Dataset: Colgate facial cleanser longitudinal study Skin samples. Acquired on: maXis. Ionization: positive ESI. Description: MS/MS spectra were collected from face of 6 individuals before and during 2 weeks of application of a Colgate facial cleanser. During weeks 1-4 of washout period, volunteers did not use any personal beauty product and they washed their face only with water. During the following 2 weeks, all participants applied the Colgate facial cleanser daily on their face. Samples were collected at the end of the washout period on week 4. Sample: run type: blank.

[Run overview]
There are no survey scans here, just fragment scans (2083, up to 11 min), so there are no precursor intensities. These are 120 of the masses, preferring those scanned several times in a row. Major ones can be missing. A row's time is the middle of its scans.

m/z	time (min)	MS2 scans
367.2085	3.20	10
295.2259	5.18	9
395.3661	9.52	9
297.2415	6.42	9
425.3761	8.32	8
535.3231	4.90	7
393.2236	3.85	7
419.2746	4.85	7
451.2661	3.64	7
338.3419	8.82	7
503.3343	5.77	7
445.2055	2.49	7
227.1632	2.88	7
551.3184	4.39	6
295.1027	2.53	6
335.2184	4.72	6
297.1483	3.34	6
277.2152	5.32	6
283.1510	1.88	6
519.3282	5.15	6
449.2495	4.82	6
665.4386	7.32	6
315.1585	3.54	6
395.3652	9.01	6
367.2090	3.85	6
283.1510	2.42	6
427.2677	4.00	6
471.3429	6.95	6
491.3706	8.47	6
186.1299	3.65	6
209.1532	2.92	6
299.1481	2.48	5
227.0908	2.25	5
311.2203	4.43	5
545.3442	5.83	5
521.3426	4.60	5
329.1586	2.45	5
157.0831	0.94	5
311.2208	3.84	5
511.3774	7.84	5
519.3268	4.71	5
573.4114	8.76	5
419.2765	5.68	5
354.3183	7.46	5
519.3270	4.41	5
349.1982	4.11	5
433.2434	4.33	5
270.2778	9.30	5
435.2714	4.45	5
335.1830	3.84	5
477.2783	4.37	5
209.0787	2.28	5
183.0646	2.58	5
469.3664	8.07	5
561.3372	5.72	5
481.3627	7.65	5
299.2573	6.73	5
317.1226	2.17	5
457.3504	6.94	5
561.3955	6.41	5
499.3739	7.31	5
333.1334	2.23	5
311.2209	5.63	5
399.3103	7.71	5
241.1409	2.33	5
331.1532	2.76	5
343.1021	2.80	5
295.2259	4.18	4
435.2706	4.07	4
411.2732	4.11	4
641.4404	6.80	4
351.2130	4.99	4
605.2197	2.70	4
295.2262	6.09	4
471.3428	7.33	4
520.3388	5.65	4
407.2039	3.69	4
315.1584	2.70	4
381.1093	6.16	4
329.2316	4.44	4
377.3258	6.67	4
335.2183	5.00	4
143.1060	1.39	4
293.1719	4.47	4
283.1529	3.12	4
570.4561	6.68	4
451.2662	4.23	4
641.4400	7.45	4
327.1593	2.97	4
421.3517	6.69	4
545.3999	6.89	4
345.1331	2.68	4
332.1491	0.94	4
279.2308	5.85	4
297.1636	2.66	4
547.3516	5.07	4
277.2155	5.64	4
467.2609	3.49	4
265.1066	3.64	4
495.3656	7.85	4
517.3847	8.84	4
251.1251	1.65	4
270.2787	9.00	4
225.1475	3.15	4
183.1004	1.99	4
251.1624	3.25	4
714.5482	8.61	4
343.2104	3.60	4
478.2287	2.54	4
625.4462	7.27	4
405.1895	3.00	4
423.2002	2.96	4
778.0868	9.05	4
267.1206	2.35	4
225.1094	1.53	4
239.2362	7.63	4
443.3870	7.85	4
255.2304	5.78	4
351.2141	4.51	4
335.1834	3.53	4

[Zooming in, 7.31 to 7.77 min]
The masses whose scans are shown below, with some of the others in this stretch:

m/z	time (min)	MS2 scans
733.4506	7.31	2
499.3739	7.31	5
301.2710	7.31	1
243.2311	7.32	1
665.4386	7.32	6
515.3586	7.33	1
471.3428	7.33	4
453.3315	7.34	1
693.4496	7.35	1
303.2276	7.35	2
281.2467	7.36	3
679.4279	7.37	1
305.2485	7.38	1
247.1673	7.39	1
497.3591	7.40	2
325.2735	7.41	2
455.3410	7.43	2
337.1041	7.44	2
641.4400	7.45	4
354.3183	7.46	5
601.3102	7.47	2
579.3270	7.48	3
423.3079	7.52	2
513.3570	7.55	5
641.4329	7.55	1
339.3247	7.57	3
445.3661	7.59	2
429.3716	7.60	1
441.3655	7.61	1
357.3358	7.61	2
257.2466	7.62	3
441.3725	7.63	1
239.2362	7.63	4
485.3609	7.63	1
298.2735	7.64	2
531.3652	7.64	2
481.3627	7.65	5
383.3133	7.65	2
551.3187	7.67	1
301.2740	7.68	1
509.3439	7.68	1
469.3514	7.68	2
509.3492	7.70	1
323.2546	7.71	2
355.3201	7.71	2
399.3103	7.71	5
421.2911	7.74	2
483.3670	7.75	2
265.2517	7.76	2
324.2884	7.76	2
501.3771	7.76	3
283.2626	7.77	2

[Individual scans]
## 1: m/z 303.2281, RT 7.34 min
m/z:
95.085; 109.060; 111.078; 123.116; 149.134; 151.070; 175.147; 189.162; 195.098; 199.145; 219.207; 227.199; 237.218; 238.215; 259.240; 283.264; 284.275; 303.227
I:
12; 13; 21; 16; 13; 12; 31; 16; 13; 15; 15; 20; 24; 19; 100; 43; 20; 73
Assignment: Composition C18H32NaO2+; not identified further. Another ion of the same compound would help confirm this.
Peak assignments: 95.085: C7H11+ | 111.078: C5H12NaO+ | 123.116: C9H15+ | 227.199: C14H27O2+ loss of C4H5Na | 237.218: C14H30NaO+ loss of C4H2O | 303.227: C18H32NaO2+ (precursor)

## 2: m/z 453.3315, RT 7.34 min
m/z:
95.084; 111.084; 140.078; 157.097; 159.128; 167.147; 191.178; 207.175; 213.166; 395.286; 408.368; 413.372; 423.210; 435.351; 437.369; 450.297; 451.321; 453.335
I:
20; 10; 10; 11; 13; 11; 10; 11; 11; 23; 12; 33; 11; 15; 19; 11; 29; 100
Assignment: Best ion formula, uncertain: C30H45O3+. This scan alone may not settle the call. Much of the strong signal is not assigned to this ion.

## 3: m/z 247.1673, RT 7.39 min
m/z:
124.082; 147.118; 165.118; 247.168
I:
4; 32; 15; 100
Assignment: Best ion formula, uncertain: C12H19N6+. This scan alone may not settle the call.

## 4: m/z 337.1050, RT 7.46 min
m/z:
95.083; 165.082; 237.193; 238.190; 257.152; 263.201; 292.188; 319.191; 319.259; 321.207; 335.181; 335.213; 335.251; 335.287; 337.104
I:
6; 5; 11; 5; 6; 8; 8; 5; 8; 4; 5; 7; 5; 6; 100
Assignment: Best ion formula, uncertain: C18H18NaO5+. Another ion of the same compound would help confirm this.

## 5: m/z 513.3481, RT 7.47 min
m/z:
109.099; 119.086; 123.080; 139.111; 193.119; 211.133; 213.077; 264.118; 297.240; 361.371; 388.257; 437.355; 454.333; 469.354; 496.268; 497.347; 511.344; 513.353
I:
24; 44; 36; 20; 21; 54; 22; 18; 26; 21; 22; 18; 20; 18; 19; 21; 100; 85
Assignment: Low-mass fragments fit 119.086 C9H11+.

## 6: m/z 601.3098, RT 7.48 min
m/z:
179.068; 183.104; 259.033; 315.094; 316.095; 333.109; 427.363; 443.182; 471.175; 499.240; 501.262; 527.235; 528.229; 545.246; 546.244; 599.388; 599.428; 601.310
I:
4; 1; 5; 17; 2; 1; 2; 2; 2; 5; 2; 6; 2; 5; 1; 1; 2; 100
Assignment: Likely formula C28H51O10P ([M+Na]+, ion C28H51NaO10P+).
Peak assignments: 179.068: C8H12NaO3+ | 259.033: C8H13NaO6P+ | 443.182: C19H33NaO8P+ | 471.175: C20H33NaO9P+ | 499.240: C23H41NaO8P+ | 527.235: C24H41NaO9P+ loss of C4H10O | 545.246: C24H43NaO10P+ loss of C4H8 | 601.310: C28H51NaO10P+ (precursor)

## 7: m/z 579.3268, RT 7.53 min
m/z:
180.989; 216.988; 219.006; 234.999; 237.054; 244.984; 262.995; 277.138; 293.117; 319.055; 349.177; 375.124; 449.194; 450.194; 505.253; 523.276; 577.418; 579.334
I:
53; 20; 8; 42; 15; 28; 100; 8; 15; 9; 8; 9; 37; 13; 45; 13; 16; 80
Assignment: Appears at about the same time as scan 6, and together they fit one molecule, C28H51O10P, as [M+Na]+ there and [M+H]+ here. That would make the ion C28H52O10P+.
Peak assignments: 180.989: C4H6O6P+ | 216.988: C7H6O6P+ | 234.999: C7H8O7P+ | 244.984: C8H6O7P+ | 262.995: C8H8O8P+ | 349.177: C16H30O6P+ | 449.194: C20H34O9P+ | 505.253: C24H42O9P+ loss of C4H10O | 579.334: C28H52O10P+ (precursor)

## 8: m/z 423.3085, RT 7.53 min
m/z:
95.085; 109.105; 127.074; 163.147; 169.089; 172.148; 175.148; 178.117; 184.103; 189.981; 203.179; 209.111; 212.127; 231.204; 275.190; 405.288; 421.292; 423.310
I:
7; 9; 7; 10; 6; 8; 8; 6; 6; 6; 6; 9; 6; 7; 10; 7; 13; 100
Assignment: No confident match or formula.

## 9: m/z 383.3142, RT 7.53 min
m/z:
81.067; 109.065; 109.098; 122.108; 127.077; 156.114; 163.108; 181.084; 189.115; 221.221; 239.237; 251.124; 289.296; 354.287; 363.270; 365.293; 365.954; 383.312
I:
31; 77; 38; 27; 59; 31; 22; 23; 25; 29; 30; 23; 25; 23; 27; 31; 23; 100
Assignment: Best ion formula, uncertain: C23H43O4+. Much of the strong signal is not assigned to this ion.

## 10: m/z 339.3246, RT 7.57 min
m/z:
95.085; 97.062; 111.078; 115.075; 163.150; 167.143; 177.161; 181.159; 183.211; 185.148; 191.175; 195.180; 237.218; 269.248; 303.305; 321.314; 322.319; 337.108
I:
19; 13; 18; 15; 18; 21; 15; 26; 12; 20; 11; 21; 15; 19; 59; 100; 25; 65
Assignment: Tentatively the lipid FA 22:1 (C22H42O2, [M+H]+).

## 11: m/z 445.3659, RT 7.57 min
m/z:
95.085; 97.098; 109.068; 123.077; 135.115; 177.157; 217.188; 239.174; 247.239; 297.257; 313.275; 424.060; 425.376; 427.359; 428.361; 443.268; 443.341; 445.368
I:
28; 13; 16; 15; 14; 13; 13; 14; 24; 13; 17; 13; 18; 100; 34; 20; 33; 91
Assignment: Composition C29H49O3+; not identified further.

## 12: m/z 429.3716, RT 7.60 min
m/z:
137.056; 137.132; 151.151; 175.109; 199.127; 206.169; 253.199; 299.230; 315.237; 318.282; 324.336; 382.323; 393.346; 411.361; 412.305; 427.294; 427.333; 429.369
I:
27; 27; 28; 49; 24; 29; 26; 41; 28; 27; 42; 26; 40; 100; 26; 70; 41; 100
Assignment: Composition C29H49O2+; not identified further. Much of the strong signal is not assigned to this ion.

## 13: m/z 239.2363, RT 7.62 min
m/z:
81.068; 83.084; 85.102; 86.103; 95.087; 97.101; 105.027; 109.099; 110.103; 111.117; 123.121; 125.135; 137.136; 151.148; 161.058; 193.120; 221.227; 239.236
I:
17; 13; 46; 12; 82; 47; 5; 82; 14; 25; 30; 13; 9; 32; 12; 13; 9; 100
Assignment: Composition C16H31O+; not identified further. This scan alone may not settle the call.

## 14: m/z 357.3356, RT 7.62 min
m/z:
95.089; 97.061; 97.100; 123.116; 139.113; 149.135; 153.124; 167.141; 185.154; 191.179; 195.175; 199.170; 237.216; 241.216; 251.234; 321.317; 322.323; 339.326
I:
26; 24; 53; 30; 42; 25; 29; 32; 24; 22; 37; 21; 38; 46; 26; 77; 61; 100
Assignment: Composition C22H45O3+; not identified further. Likely class: Fatty Acyls.
Peak assignments: 97.100: C7H13+ | 123.116: C9H15+ | 139.113: C9H15O+ | 185.154: C11H21O2+ | 191.179: C14H23+ | 195.175: C13H23O+ | 199.170: C12H23O2+ | 241.216: C15H29O2+ | 321.317: C22H41O+ loss of 2 H2O | 339.326: C22H43O2+ loss of H2O

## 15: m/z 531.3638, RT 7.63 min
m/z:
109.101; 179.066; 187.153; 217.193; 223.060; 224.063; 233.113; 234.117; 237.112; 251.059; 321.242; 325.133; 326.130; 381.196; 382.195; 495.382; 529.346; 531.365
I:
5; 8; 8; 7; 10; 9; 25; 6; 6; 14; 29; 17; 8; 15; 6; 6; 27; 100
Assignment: Best ion formula, uncertain: C32H51O6+. This scan alone may not settle the call.

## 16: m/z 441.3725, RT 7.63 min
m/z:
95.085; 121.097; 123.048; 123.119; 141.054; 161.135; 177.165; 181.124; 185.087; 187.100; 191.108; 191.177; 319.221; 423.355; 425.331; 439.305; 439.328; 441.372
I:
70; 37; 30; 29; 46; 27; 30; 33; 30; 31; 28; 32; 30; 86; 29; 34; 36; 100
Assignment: Best ion formula, uncertain: C30H49O2+. Much of the strong signal is not assigned to this ion.

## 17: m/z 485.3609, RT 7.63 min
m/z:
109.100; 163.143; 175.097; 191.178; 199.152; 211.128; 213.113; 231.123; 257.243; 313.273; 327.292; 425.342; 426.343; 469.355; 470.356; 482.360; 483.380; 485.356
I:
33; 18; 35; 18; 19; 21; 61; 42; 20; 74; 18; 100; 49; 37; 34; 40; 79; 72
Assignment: Mass differences fit C2H4O2 to 425.342. Low-mass fragments fit 163.143 C7H19N2O2+.

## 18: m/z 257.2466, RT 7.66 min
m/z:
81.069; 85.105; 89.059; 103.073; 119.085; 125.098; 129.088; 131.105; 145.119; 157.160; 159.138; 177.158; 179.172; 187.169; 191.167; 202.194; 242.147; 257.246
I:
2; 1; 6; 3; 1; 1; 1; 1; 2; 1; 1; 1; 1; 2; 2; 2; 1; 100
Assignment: Composition C16H33O2+; not identified further.

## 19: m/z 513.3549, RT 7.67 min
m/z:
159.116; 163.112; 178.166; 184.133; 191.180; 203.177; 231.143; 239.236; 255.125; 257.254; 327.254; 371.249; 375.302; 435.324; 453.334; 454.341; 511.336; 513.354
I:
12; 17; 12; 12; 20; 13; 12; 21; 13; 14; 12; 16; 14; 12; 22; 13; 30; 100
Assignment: Best ion formula, uncertain: C32H49O5+. This scan alone may not settle the call.

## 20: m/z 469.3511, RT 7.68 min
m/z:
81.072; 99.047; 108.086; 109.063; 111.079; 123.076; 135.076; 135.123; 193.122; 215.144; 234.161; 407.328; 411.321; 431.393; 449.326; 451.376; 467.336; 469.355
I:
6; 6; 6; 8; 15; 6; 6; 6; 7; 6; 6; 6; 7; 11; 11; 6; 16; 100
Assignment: Best ion formula, uncertain: C27H49O6+.

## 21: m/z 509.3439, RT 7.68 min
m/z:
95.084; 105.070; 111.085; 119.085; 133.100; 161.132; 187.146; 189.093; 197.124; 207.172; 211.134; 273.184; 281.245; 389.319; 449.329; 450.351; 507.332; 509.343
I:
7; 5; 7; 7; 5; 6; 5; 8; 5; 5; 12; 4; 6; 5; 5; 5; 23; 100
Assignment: Low-mass fragments fit 105.070 C8H9+.

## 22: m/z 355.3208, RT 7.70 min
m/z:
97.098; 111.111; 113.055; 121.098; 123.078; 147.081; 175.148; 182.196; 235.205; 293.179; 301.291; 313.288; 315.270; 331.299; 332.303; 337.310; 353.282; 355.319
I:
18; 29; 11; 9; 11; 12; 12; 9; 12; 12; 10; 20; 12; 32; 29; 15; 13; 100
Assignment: Best ion formula, uncertain: C22H43O3+. This scan alone may not settle the call.

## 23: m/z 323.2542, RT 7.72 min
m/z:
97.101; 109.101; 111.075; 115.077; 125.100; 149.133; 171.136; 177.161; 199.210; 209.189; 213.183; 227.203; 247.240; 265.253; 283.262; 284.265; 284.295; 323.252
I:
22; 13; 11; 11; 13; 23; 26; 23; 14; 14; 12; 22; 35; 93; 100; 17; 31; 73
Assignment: Low-mass fragments fit 149.133 C11H17+, 109.101 C8H13+, 97.101 C7H13+.

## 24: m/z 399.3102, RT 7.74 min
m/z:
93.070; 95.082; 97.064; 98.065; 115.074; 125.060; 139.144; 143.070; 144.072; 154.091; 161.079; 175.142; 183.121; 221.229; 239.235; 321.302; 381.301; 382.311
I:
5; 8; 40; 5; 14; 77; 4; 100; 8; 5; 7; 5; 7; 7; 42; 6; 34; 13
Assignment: Likely formula C23H42O5 ([M+H]+, ion C23H43O5+).
Peak assignments: 93.070: C7H9+ | 97.064: C6H9O+ | 115.074: C6H11O2+ | 125.060: C7H9O2+ | 143.070: C7H11O3+ | 239.235: C16H31O+ | 381.301: C23H41O4+ loss of H2O

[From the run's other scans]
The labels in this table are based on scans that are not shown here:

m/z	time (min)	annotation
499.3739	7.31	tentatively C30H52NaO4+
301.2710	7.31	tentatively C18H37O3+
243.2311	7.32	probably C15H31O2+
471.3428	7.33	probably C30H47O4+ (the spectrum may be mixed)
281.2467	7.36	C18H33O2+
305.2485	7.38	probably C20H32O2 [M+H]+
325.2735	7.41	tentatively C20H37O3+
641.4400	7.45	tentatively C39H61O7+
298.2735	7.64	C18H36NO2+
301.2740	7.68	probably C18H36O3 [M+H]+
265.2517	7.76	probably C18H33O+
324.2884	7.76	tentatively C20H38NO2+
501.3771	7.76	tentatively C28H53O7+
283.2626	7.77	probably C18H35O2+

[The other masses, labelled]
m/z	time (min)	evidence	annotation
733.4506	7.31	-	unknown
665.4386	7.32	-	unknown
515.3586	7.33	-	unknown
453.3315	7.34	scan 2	tentatively C30H45O3+ (the spectrum may be mixed)
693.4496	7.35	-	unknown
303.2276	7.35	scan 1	probably C18H32NaO2+
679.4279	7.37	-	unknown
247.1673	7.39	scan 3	tentatively C12H19N6+
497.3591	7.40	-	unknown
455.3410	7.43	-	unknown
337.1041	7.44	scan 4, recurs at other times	tentatively C18H18NaO5+ (perhaps background, or a peak's tail)
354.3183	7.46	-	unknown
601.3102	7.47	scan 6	probably C28H51O10P [M+Na]+
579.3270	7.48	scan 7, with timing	probably [M+H]+ of the molecule that gives 601.3102 (C28H51O10P)
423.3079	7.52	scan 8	unknown
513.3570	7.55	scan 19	tentatively C32H49O5+
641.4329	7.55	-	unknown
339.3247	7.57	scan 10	tentatively FA 22:1, C22H42O2 [M+H]+
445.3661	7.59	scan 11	probably C29H49O3+
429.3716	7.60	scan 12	probably C29H49O2+ (the spectrum may be mixed)
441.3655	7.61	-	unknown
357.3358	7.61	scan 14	C22H45O3+
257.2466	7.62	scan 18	probably C16H33O2+
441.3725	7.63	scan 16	tentatively C30H49O2+ (the spectrum may be mixed)
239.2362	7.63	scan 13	probably C16H31O+
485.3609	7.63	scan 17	unknown
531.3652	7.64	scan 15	tentatively C32H51O6+
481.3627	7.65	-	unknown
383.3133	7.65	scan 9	tentatively C23H43O4+ (the spectrum may be mixed)
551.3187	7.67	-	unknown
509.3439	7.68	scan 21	unknown
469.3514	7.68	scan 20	tentatively C27H49O6+
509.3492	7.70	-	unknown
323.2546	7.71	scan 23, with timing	probably [M+Na]+ of the molecule that gives 301.2740 (C18H36O3)
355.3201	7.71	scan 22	tentatively C22H43O3+
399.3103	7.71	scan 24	probably C23H42O5 [M+H]+
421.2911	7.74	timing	probably [M+Na]+ of the molecule that gives 399.3103 (C23H42O5)
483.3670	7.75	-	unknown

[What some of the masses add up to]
- At 7.47 min, 2 masses probably come from one molecule, C28H51O10P: 601.3102 [M+Na]+ and 579.3270 [M+H]+.
- At 7.68 min, 2 masses probably come from one molecule, C18H36O3: 301.2740 [M+H]+ and 323.2546 [M+Na]+.
- At 7.71 min, 2 masses probably come from one molecule, C23H42O5: 399.3103 [M+H]+ and 421.2911 [M+Na]+.